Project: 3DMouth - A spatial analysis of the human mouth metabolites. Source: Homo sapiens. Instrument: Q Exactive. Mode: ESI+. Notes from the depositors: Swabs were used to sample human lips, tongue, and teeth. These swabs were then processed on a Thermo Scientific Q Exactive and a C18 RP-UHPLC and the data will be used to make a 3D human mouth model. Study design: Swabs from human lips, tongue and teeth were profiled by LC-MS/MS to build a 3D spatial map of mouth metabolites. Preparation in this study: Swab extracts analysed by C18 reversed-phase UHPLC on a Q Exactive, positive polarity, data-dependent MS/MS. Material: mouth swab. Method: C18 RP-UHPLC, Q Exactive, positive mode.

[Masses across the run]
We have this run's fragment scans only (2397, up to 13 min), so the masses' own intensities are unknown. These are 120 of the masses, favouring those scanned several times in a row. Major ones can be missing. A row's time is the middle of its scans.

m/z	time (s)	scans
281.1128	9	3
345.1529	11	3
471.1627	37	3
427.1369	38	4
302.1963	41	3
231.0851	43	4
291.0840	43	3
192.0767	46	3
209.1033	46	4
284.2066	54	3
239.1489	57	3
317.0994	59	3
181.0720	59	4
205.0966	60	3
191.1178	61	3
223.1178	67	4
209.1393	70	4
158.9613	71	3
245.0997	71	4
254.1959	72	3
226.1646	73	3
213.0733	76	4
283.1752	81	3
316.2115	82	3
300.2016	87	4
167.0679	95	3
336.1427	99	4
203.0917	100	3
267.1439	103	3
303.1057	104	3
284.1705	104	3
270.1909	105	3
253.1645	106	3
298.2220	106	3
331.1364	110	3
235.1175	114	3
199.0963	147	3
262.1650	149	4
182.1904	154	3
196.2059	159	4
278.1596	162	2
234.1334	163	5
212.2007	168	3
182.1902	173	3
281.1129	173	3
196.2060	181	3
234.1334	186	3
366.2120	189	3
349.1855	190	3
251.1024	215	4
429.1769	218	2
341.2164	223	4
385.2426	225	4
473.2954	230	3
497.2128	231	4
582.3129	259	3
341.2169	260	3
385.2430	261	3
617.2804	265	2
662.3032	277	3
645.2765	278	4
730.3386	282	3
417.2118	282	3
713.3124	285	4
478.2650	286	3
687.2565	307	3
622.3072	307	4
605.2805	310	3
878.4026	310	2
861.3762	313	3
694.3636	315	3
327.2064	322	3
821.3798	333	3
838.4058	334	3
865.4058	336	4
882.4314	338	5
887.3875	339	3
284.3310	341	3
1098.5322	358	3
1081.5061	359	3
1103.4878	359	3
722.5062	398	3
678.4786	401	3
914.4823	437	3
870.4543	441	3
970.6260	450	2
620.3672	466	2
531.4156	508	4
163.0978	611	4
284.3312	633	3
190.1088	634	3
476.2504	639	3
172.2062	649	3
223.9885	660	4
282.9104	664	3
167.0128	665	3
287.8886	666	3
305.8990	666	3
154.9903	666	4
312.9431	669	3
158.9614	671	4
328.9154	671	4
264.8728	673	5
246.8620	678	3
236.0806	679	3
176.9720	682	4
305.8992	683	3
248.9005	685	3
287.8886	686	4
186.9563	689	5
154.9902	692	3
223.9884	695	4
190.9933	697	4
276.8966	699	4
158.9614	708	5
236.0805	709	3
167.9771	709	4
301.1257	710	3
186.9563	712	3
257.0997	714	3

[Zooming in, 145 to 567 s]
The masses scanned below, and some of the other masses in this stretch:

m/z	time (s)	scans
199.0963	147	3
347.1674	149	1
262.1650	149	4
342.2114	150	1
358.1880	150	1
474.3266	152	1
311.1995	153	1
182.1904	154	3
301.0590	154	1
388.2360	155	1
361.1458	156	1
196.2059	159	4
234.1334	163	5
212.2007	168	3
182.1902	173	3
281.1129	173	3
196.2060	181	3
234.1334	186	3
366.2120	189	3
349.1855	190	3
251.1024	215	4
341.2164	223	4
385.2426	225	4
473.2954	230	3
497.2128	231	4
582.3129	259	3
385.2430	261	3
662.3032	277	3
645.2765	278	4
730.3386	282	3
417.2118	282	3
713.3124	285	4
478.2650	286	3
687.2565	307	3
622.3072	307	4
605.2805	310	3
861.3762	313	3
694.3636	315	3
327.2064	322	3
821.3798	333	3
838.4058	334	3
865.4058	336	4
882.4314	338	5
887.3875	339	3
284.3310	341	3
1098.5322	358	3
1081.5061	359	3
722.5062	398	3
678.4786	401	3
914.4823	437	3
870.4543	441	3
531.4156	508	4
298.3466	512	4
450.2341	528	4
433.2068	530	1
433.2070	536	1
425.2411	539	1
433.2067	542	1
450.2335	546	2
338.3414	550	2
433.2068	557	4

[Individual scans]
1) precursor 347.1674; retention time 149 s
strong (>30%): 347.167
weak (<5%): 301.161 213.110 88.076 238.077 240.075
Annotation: Likely formula C14H28O8 ([M+Na]+, ion C14H28NaO8+). Another ion of the same compound would help confirm this. (p = 0.73).
Peaks: 347.167 C14H28NaO8+ (precursor); 301.161 C13H26NaO6+ (loss of CH2O2); 213.110 C9H18NaO4+

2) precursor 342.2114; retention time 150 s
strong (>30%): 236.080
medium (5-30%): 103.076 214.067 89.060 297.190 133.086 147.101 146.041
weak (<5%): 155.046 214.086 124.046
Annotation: Elutes with scan 1, and together they fit one molecule, C14H28O8, as [M+Na]+ there and [M+NH4]+ here. That would make the ion C14H32NO8+.

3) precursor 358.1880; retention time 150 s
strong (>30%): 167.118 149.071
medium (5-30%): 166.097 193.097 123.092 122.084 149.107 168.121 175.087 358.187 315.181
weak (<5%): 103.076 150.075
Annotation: Likely formula C18H23N5O3 ([M+H]+, ion C18H24N5O3+). (p = 0.86).
Peaks: 358.187 C18H24N5O3+ (precursor); 315.181 C17H23N4O2+ (loss of HNCO); 193.097 C10H13N2O2+; 175.087 C10H11N2O+; 167.118 C9H15N2O+; 166.097 C8H12N3O+; 149.107 C9H13N2+; 149.071 C8H9N2O+; 123.092 C7H11N2+; 103.076 C5H11O2+

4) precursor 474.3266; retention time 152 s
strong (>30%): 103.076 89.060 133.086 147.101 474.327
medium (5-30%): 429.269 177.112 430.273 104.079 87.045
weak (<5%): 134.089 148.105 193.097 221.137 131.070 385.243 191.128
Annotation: Likely formula C21H44O10 ([M+NH4]+, ion C21H48NO10+). (p = 0.91). Class: Organooxygen compounds. This scan alone may not settle the call.
Peaks: 474.327 C21H48NO10+ (precursor); 429.269 C19H41O10+ (loss of C2H7N); 177.112 C8H17O4+; 147.101 C7H15O3+; 103.076 C5H11O2+; 89.060 C4H9O2+; 87.045 C4H7O2+

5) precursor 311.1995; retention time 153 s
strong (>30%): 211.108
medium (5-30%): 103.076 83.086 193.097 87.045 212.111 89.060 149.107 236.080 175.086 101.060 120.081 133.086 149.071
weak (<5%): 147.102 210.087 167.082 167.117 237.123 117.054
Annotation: Likely formula C16H26N2O4 ([M+H]+, ion C16H27N2O4+). This scan alone may not settle the call. (p = 0.89).
Peaks: 211.108 C10H15N2O3+; 193.097 C10H13N2O2+; 167.082 C8H11N2O2+; 149.107 C9H13N2+; 149.071 C8H9N2O+; 147.102 C7H15O3+; 120.081 C8H10N+; 103.076 C5H11O2+; 101.060 C5H9O2+; 87.045 C4H7O2+; 83.086 C6H11+

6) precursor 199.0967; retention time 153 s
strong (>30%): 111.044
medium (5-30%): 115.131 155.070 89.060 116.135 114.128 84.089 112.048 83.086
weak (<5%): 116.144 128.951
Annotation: Best ion formula, uncertain: C10H15O4+. (p = 0.69).
Peaks: 111.044 C6H7O2+ (loss of C4H8O2); 89.060 C4H9O2+; 83.086 C6H11+

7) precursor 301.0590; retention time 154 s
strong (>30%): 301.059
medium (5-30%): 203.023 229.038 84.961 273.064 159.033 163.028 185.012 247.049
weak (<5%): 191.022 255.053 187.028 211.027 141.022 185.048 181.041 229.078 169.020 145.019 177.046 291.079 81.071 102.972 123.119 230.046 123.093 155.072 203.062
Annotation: Reads as metal adduct ion. (p = 0.79)

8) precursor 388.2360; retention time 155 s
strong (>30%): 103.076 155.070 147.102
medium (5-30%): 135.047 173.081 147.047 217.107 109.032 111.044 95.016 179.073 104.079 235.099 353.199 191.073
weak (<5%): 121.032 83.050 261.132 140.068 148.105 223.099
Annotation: Formula: undetermined. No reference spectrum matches.

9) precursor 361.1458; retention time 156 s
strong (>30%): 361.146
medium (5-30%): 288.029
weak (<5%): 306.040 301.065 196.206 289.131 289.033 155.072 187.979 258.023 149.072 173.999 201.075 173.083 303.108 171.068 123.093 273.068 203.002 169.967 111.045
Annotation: Best ion formula, uncertain: C14H26NaO9+. This scan alone may not settle the call.

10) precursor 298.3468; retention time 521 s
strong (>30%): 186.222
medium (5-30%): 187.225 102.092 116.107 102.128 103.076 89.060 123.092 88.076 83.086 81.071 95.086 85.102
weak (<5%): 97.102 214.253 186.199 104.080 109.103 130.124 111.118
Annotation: Small ions: 102.128 C6H16N+, 89.060 C4H9O2+, 88.076 C4H10NO+, 85.102 C6H13+, 83.086 C6H11+, 81.071 C6H9+. Candidate ion formulas, none certain: C20H44N+ 0.21. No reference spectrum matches.

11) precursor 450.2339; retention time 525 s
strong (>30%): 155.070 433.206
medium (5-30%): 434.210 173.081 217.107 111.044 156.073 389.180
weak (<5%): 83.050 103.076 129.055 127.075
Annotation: [M+NH4]+ of C20H32O10, probably 1,4,7,14,17,20-hexaoxacyclohexacosane-8,13,21,26-tetrone, O=C1CCCCC(=O)OCCOCCOC(=O)CCCCC(=O)OCCOCCO1. (p = 0.74). Class: Carboxylic acids and derivatives.
Peaks: 433.206 C20H33O10+ (loss of NH3); 389.180 C18H29O9+ (loss of C2H7NO); 217.107 C10H17O5+; 173.081 C8H13O4+; 111.044 C6H7O2+; 103.076 C5H11O2+; 83.050 C5H7O+
Candidates for C20H32O10 [M+NH4]+, with the chance of each: 1,4,7,14,17,20-hexaoxacyclohexacosane-8,13,21,26-tetrone, O=C1CCCCC(=O)OCCOCCOC(=O)CCCCC(=O)OCCOCCO1: 0.74; not listed: 0.26

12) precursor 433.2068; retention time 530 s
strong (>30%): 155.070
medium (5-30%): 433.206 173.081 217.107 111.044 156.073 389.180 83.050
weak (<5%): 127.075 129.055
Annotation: Tentatively 1,4,7,14,17,20-hexaoxacyclohexacosane-8,13,21,26-tetrone, O=C1CCCCC(=O)OCCOCCOC(=O)CCCCC(=O)OCCOCCO1 (C20H32O10, [M+H]+). (p = 0.67). Class: Carboxylic acids and derivatives.
Peaks: 433.206 C20H33O10+ (precursor); 389.180 C18H29O9+ (loss of C2H4O); 217.107 C10H17O5+; 173.081 C8H13O4+; 129.055 C6H9O3+; 127.075 C7H11O2+; 111.044 C6H7O2+; 83.050 C5H7O+
Candidates for C20H32O10 [M+H]+, with the chance of each: 1,4,7,14,17,20-hexaoxacyclohexacosane-8,13,21,26-tetrone, O=C1CCCCC(=O)OCCOCCOC(=O)CCCCC(=O)OCCOCCO1: 0.67; not listed: 0.33

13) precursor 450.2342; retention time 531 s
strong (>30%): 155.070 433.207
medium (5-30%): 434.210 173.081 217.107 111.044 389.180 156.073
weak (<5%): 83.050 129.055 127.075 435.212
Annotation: [M+NH4]+ of C20H32O10, probably 1,4,7,14,17,20-hexaoxacyclohexacosane-8,13,21,26-tetrone, O=C1CCCCC(=O)OCCOCCOC(=O)CCCCC(=O)OCCOCCO1. (p = 0.74). Class: Carboxylic acids and derivatives.
Peaks: 433.207 C20H33O10+ (loss of NH3); 389.180 C18H29O9+ (loss of C2H7NO); 217.107 C10H17O5+; 173.081 C8H13O4+; 111.044 C6H7O2+; 83.050 C5H7O+
Candidates for C20H32O10 [M+NH4]+, with the chance of each: 1,4,7,14,17,20-hexaoxacyclohexacosane-8,13,21,26-tetrone, O=C1CCCCC(=O)OCCOCCOC(=O)CCCCC(=O)OCCOCCO1: 0.74; not listed: 0.26

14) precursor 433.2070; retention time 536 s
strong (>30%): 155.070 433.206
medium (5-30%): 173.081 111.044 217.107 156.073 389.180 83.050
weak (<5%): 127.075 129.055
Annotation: Tentatively 1,4,7,14,17,20-hexaoxacyclohexacosane-8,13,21,26-tetrone, O=C1CCCCC(=O)OCCOCCOC(=O)CCCCC(=O)OCCOCCO1 (C20H32O10, [M+H]+). (p = 0.67). Class: Carboxylic acids and derivatives.
Peaks: 433.206 C20H33O10+ (precursor); 389.180 C18H29O9+ (loss of C2H4O); 217.107 C10H17O5+; 173.081 C8H13O4+; 129.055 C6H9O3+; 127.075 C7H11O2+; 111.044 C6H7O2+; 83.050 C5H7O+
Candidates for C20H32O10 [M+H]+, with the chance of each: 1,4,7,14,17,20-hexaoxacyclohexacosane-8,13,21,26-tetrone, O=C1CCCCC(=O)OCCOCCOC(=O)CCCCC(=O)OCCOCCO1: 0.67; not listed: 0.33

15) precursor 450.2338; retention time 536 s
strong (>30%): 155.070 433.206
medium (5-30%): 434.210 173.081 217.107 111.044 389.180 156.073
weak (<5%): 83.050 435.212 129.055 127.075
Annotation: [M+NH4]+ of C20H32O10, probably 1,4,7,14,17,20-hexaoxacyclohexacosane-8,13,21,26-tetrone, O=C1CCCCC(=O)OCCOCCOC(=O)CCCCC(=O)OCCOCCO1. (p = 0.74). Class: Carboxylic acids and derivatives.
Peaks: 433.206 C20H33O10+ (loss of NH3); 389.180 C18H29O9+ (loss of C2H7NO); 217.107 C10H17O5+; 173.081 C8H13O4+; 111.044 C6H7O2+; 83.050 C5H7O+
Candidates for C20H32O10 [M+NH4]+, with the chance of each: 1,4,7,14,17,20-hexaoxacyclohexacosane-8,13,21,26-tetrone, O=C1CCCCC(=O)OCCOCCOC(=O)CCCCC(=O)OCCOCCO1: 0.74; not listed: 0.26

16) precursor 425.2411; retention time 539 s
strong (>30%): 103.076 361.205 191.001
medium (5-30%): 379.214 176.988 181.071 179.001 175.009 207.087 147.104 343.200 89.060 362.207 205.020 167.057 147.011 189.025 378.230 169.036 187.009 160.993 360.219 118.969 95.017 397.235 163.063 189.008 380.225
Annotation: Small ions: 89.060 C4H9O2+. Formula: undetermined. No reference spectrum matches.

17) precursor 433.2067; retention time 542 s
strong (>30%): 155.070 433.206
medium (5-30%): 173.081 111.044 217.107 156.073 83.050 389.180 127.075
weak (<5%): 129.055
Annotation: Tentatively 1,4,7,14,17,20-hexaoxacyclohexacosane-8,13,21,26-tetrone, O=C1CCCCC(=O)OCCOCCOC(=O)CCCCC(=O)OCCOCCO1 (C20H32O10, [M+H]+). (p = 0.67). Class: Carboxylic acids and derivatives.
Peaks: 433.206 C20H33O10+ (precursor); 389.180 C18H29O9+ (loss of C2H4O); 217.107 C10H17O5+; 173.081 C8H13O4+; 129.055 C6H9O3+; 127.075 C7H11O2+; 111.044 C6H7O2+; 83.050 C5H7O+
Candidates for C20H32O10 [M+H]+, with the chance of each: 1,4,7,14,17,20-hexaoxacyclohexacosane-8,13,21,26-tetrone, O=C1CCCCC(=O)OCCOCCOC(=O)CCCCC(=O)OCCOCCO1: 0.67; not listed: 0.33

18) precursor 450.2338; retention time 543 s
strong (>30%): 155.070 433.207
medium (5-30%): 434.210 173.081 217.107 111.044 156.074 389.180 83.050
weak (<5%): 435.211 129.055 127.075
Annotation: [M+NH4]+ of C20H32O10, probably 1,4,7,14,17,20-hexaoxacyclohexacosane-8,13,21,26-tetrone, O=C1CCCCC(=O)OCCOCCOC(=O)CCCCC(=O)OCCOCCO1. (p = 0.74). Class: Carboxylic acids and derivatives.
Peaks: 433.207 C20H33O10+ (loss of NH3); 389.180 C18H29O9+ (loss of C2H7NO); 217.107 C10H17O5+; 173.081 C8H13O4+; 111.044 C6H7O2+; 83.050 C5H7O+
Candidates for C20H32O10 [M+NH4]+, with the chance of each: 1,4,7,14,17,20-hexaoxacyclohexacosane-8,13,21,26-tetrone, O=C1CCCCC(=O)OCCOCCOC(=O)CCCCC(=O)OCCOCCO1: 0.74; not listed: 0.26

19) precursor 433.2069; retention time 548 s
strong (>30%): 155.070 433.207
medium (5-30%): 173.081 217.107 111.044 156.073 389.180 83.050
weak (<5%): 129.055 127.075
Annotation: Tentatively 1,4,7,14,17,20-hexaoxacyclohexacosane-8,13,21,26-tetrone, O=C1CCCCC(=O)OCCOCCOC(=O)CCCCC(=O)OCCOCCO1 (C20H32O10, [M+H]+). (p = 0.67). Class: Carboxylic acids and derivatives.
Peaks: 433.207 C20H33O10+ (precursor); 389.180 C18H29O9+ (loss of C2H4O); 217.107 C10H17O5+; 173.081 C8H13O4+; 129.055 C6H9O3+; 127.075 C7H11O2+; 111.044 C6H7O2+; 83.050 C5H7O+
Candidates for C20H32O10 [M+H]+, with the chance of each: 1,4,7,14,17,20-hexaoxacyclohexacosane-8,13,21,26-tetrone, O=C1CCCCC(=O)OCCOCCOC(=O)CCCCC(=O)OCCOCCO1: 0.67; not listed: 0.33

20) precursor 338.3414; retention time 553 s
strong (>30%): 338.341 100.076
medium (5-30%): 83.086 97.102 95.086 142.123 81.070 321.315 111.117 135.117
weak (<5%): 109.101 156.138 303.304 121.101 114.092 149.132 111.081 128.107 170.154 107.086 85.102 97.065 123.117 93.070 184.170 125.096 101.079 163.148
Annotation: Likely formula C22H43NO ([M+H]+, ion C22H44NO+). (p = 0.96). Class: Fatty Acyls.
Peaks: 338.341 C22H44NO+ (precursor); 321.315 C22H41O+ (loss of NH3); 303.304 C22H39+ (loss of H2O + NH3); 184.170 C11H22NO+; 170.154 C10H20NO+; 163.148 C12H19+; 156.138 C9H18NO+; 149.132 C11H17+; 142.123 C8H16NO+; 135.117 C10H15+; 128.107 C7H14NO+; 125.096 C8H13O+; 123.117 C9H15+; 121.101 C9H13+; 114.092 C6H12NO+; 111.117 C8H15+; 111.081 C7H11O+; 109.101 C8H13+; 107.086 C8H11+; 100.076 C5H10NO+; 97.102 C7H13+; 97.065 C6H9O+; 95.086 C7H11+; 93.070 C7H9+; 85.102 C6H13+; 83.086 C6H11+; 81.070 C6H9+

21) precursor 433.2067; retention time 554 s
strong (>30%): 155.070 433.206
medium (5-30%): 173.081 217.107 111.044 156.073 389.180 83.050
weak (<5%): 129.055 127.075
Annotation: Tentatively 1,4,7,14,17,20-hexaoxacyclohexacosane-8,13,21,26-tetrone, O=C1CCCCC(=O)OCCOCCOC(=O)CCCCC(=O)OCCOCCO1 (C20H32O10, [M+H]+). (p = 0.67).
Peaks: 433.206 C20H33O10+ (precursor); 389.180 C18H29O9+ (loss of C2H4O); 217.107 C10H17O5+; 173.081 C8H13O4+; 129.055 C6H9O3+; 127.075 C7H11O2+; 111.044 C6H7O2+; 83.050 C5H7O+
Candidates for C20H32O10 [M+H]+, with the chance of each: 1,4,7,14,17,20-hexaoxacyclohexacosane-8,13,21,26-tetrone, O=C1CCCCC(=O)OCCOCCOC(=O)CCCCC(=O)OCCOCCO1: 0.67; not listed: 0.33

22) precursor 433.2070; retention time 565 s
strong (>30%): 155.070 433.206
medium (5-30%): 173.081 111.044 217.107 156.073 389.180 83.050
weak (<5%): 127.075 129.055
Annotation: Tentatively 1,4,7,14,17,20-hexaoxacyclohexacosane-8,13,21,26-tetrone, O=C1CCCCC(=O)OCCOCCOC(=O)CCCCC(=O)OCCOCCO1 (C20H32O10, [M+H]+). (p = 0.67). Class: Carboxylic acids and derivatives.
Peaks: 433.206 C20H33O10+ (precursor); 389.180 C18H29O9+ (loss of C2H4O); 217.107 C10H17O5+; 173.081 C8H13O4+; 129.055 C6H9O3+; 127.075 C7H11O2+; 111.044 C6H7O2+; 83.050 C5H7O+
Candidates for C20H32O10 [M+H]+, with the chance of each: 1,4,7,14,17,20-hexaoxacyclohexacosane-8,13,21,26-tetrone, O=C1CCCCC(=O)OCCOCCOC(=O)CCCCC(=O)OCCOCCO1: 0.67; not listed: 0.33

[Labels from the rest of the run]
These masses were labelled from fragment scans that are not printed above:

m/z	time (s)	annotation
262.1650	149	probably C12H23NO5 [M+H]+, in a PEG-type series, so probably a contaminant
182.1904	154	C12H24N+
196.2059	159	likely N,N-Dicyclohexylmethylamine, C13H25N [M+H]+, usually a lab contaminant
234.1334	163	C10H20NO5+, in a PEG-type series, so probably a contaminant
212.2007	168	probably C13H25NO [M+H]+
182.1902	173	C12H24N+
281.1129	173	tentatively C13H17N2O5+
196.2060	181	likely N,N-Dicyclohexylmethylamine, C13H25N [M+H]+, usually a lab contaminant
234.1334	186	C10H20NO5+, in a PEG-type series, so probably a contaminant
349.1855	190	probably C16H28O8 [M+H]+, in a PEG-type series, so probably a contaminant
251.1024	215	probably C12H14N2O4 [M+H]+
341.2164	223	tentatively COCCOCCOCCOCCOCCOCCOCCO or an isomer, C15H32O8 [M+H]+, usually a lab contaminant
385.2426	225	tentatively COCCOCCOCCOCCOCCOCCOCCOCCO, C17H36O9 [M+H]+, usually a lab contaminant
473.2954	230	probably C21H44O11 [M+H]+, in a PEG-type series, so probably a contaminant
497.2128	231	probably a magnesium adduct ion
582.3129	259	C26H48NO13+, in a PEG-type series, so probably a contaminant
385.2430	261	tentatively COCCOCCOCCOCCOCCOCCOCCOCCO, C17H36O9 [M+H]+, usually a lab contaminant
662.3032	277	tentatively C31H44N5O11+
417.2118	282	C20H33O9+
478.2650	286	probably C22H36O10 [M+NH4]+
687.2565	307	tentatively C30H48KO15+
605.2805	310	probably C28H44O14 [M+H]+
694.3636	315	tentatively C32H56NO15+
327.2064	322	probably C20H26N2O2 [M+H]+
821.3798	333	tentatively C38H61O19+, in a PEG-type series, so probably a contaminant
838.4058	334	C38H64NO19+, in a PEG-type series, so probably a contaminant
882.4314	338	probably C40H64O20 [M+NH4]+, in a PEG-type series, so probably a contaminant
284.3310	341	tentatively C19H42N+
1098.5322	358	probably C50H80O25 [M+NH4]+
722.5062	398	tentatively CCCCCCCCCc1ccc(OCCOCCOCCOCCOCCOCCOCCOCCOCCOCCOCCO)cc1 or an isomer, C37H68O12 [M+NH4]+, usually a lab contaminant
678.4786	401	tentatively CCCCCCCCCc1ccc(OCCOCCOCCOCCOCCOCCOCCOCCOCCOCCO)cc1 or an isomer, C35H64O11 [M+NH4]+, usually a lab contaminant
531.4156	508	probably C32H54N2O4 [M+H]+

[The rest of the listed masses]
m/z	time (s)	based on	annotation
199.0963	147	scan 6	tentatively C10H15O4+
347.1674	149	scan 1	probably C14H28O8 [M+Na]+
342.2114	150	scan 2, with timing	probably [M+NH4]+ of the molecule that gives 347.1674 (C14H28O8)
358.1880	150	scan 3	probably C18H23N5O3 [M+H]+
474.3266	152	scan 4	probably C21H44O10 [M+NH4]+
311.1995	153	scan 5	probably C16H26N2O4 [M+H]+
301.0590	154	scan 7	probably a metal adduct ion
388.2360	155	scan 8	unlabelled
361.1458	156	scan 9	tentatively C14H26NaO9+
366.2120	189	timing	probably [M+NH4]+ of the molecule that gives 349.1855 (C16H28O8), in a PEG-type series, so probably a contaminant
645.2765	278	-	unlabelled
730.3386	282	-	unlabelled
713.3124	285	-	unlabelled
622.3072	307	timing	probably [M+NH4]+ of the molecule that gives 605.2805 (C28H44O14)
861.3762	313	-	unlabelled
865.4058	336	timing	probably [M+H]+ of the molecule that gives 882.4314 (C40H64O20), in a PEG-type series, so probably a contaminant
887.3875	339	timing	probably [M+Na]+ of the molecule that gives 882.4314 (C40H64O20), in a PEG-type series, so probably a contaminant
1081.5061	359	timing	probably [M+H]+ of the molecule that gives 1098.5322 (C50H80O25)
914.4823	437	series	probably an ethoxylated polymer, one of a series with steps of C2H4O
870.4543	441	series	probably an ethoxylated polymer, one of a series with steps of C2H4O
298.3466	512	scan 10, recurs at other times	unlabelled (perhaps background, or a peak's tail)
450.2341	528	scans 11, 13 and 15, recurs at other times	likely 1,4,7,14,17,20-hexaoxacyclohexacosane-8,13,21,26-tetrone, C20H32O10 [M+NH4]+, usually a lab contaminant (perhaps background, or a peak's tail)
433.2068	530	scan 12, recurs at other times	tentatively 1,4,7,14,17,20-hexaoxacyclohexacosane-8,13,21,26-tetrone, C20H32O10 [M+H]+, usually a lab contaminant (perhaps background, or a peak's tail)
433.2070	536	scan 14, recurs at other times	tentatively 1,4,7,14,17,20-hexaoxacyclohexacosane-8,13,21,26-tetrone, C20H32O10 [M+H]+, usually a lab contaminant (perhaps background, or a peak's tail)
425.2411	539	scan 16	unlabelled
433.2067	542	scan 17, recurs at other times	tentatively 1,4,7,14,17,20-hexaoxacyclohexacosane-8,13,21,26-tetrone, C20H32O10 [M+H]+, usually a lab contaminant (perhaps background, or a peak's tail)
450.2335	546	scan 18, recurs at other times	likely 1,4,7,14,17,20-hexaoxacyclohexacosane-8,13,21,26-tetrone, C20H32O10 [M+NH4]+, usually a lab contaminant (perhaps background, or a peak's tail)
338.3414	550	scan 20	probably C22H43NO [M+H]+
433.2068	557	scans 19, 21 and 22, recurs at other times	tentatively 1,4,7,14,17,20-hexaoxacyclohexacosane-8,13,21,26-tetrone, C20H32O10 [M+H]+, usually a lab contaminant (perhaps background, or a peak's tail)

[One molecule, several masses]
- At 149 s, 2 masses probably come from one molecule, C14H28O8: 347.1674 [M+Na]+ and 342.2114 [M+NH4]+.
- At 190 s, 2 masses probably come from one molecule, C16H28O8, in a PEG-type series, so probably a contaminant: 349.1855 [M+H]+ and 366.2120 [M+NH4]+.
- At 310 s, 2 masses probably come from one molecule, C28H44O14: 605.2805 [M+H]+ and 622.3072 [M+NH4]+.
- At 338 s, 3 masses probably come from one molecule, C40H64O20, in a PEG-type series, so probably a contaminant: 882.4314 [M+NH4]+, 865.4058 [M+H]+ and 887.3875 [M+Na]+.
- At 358 s, 2 masses probably come from one molecule, C50H80O25: 1098.5322 [M+NH4]+ and 1081.5061 [M+H]+.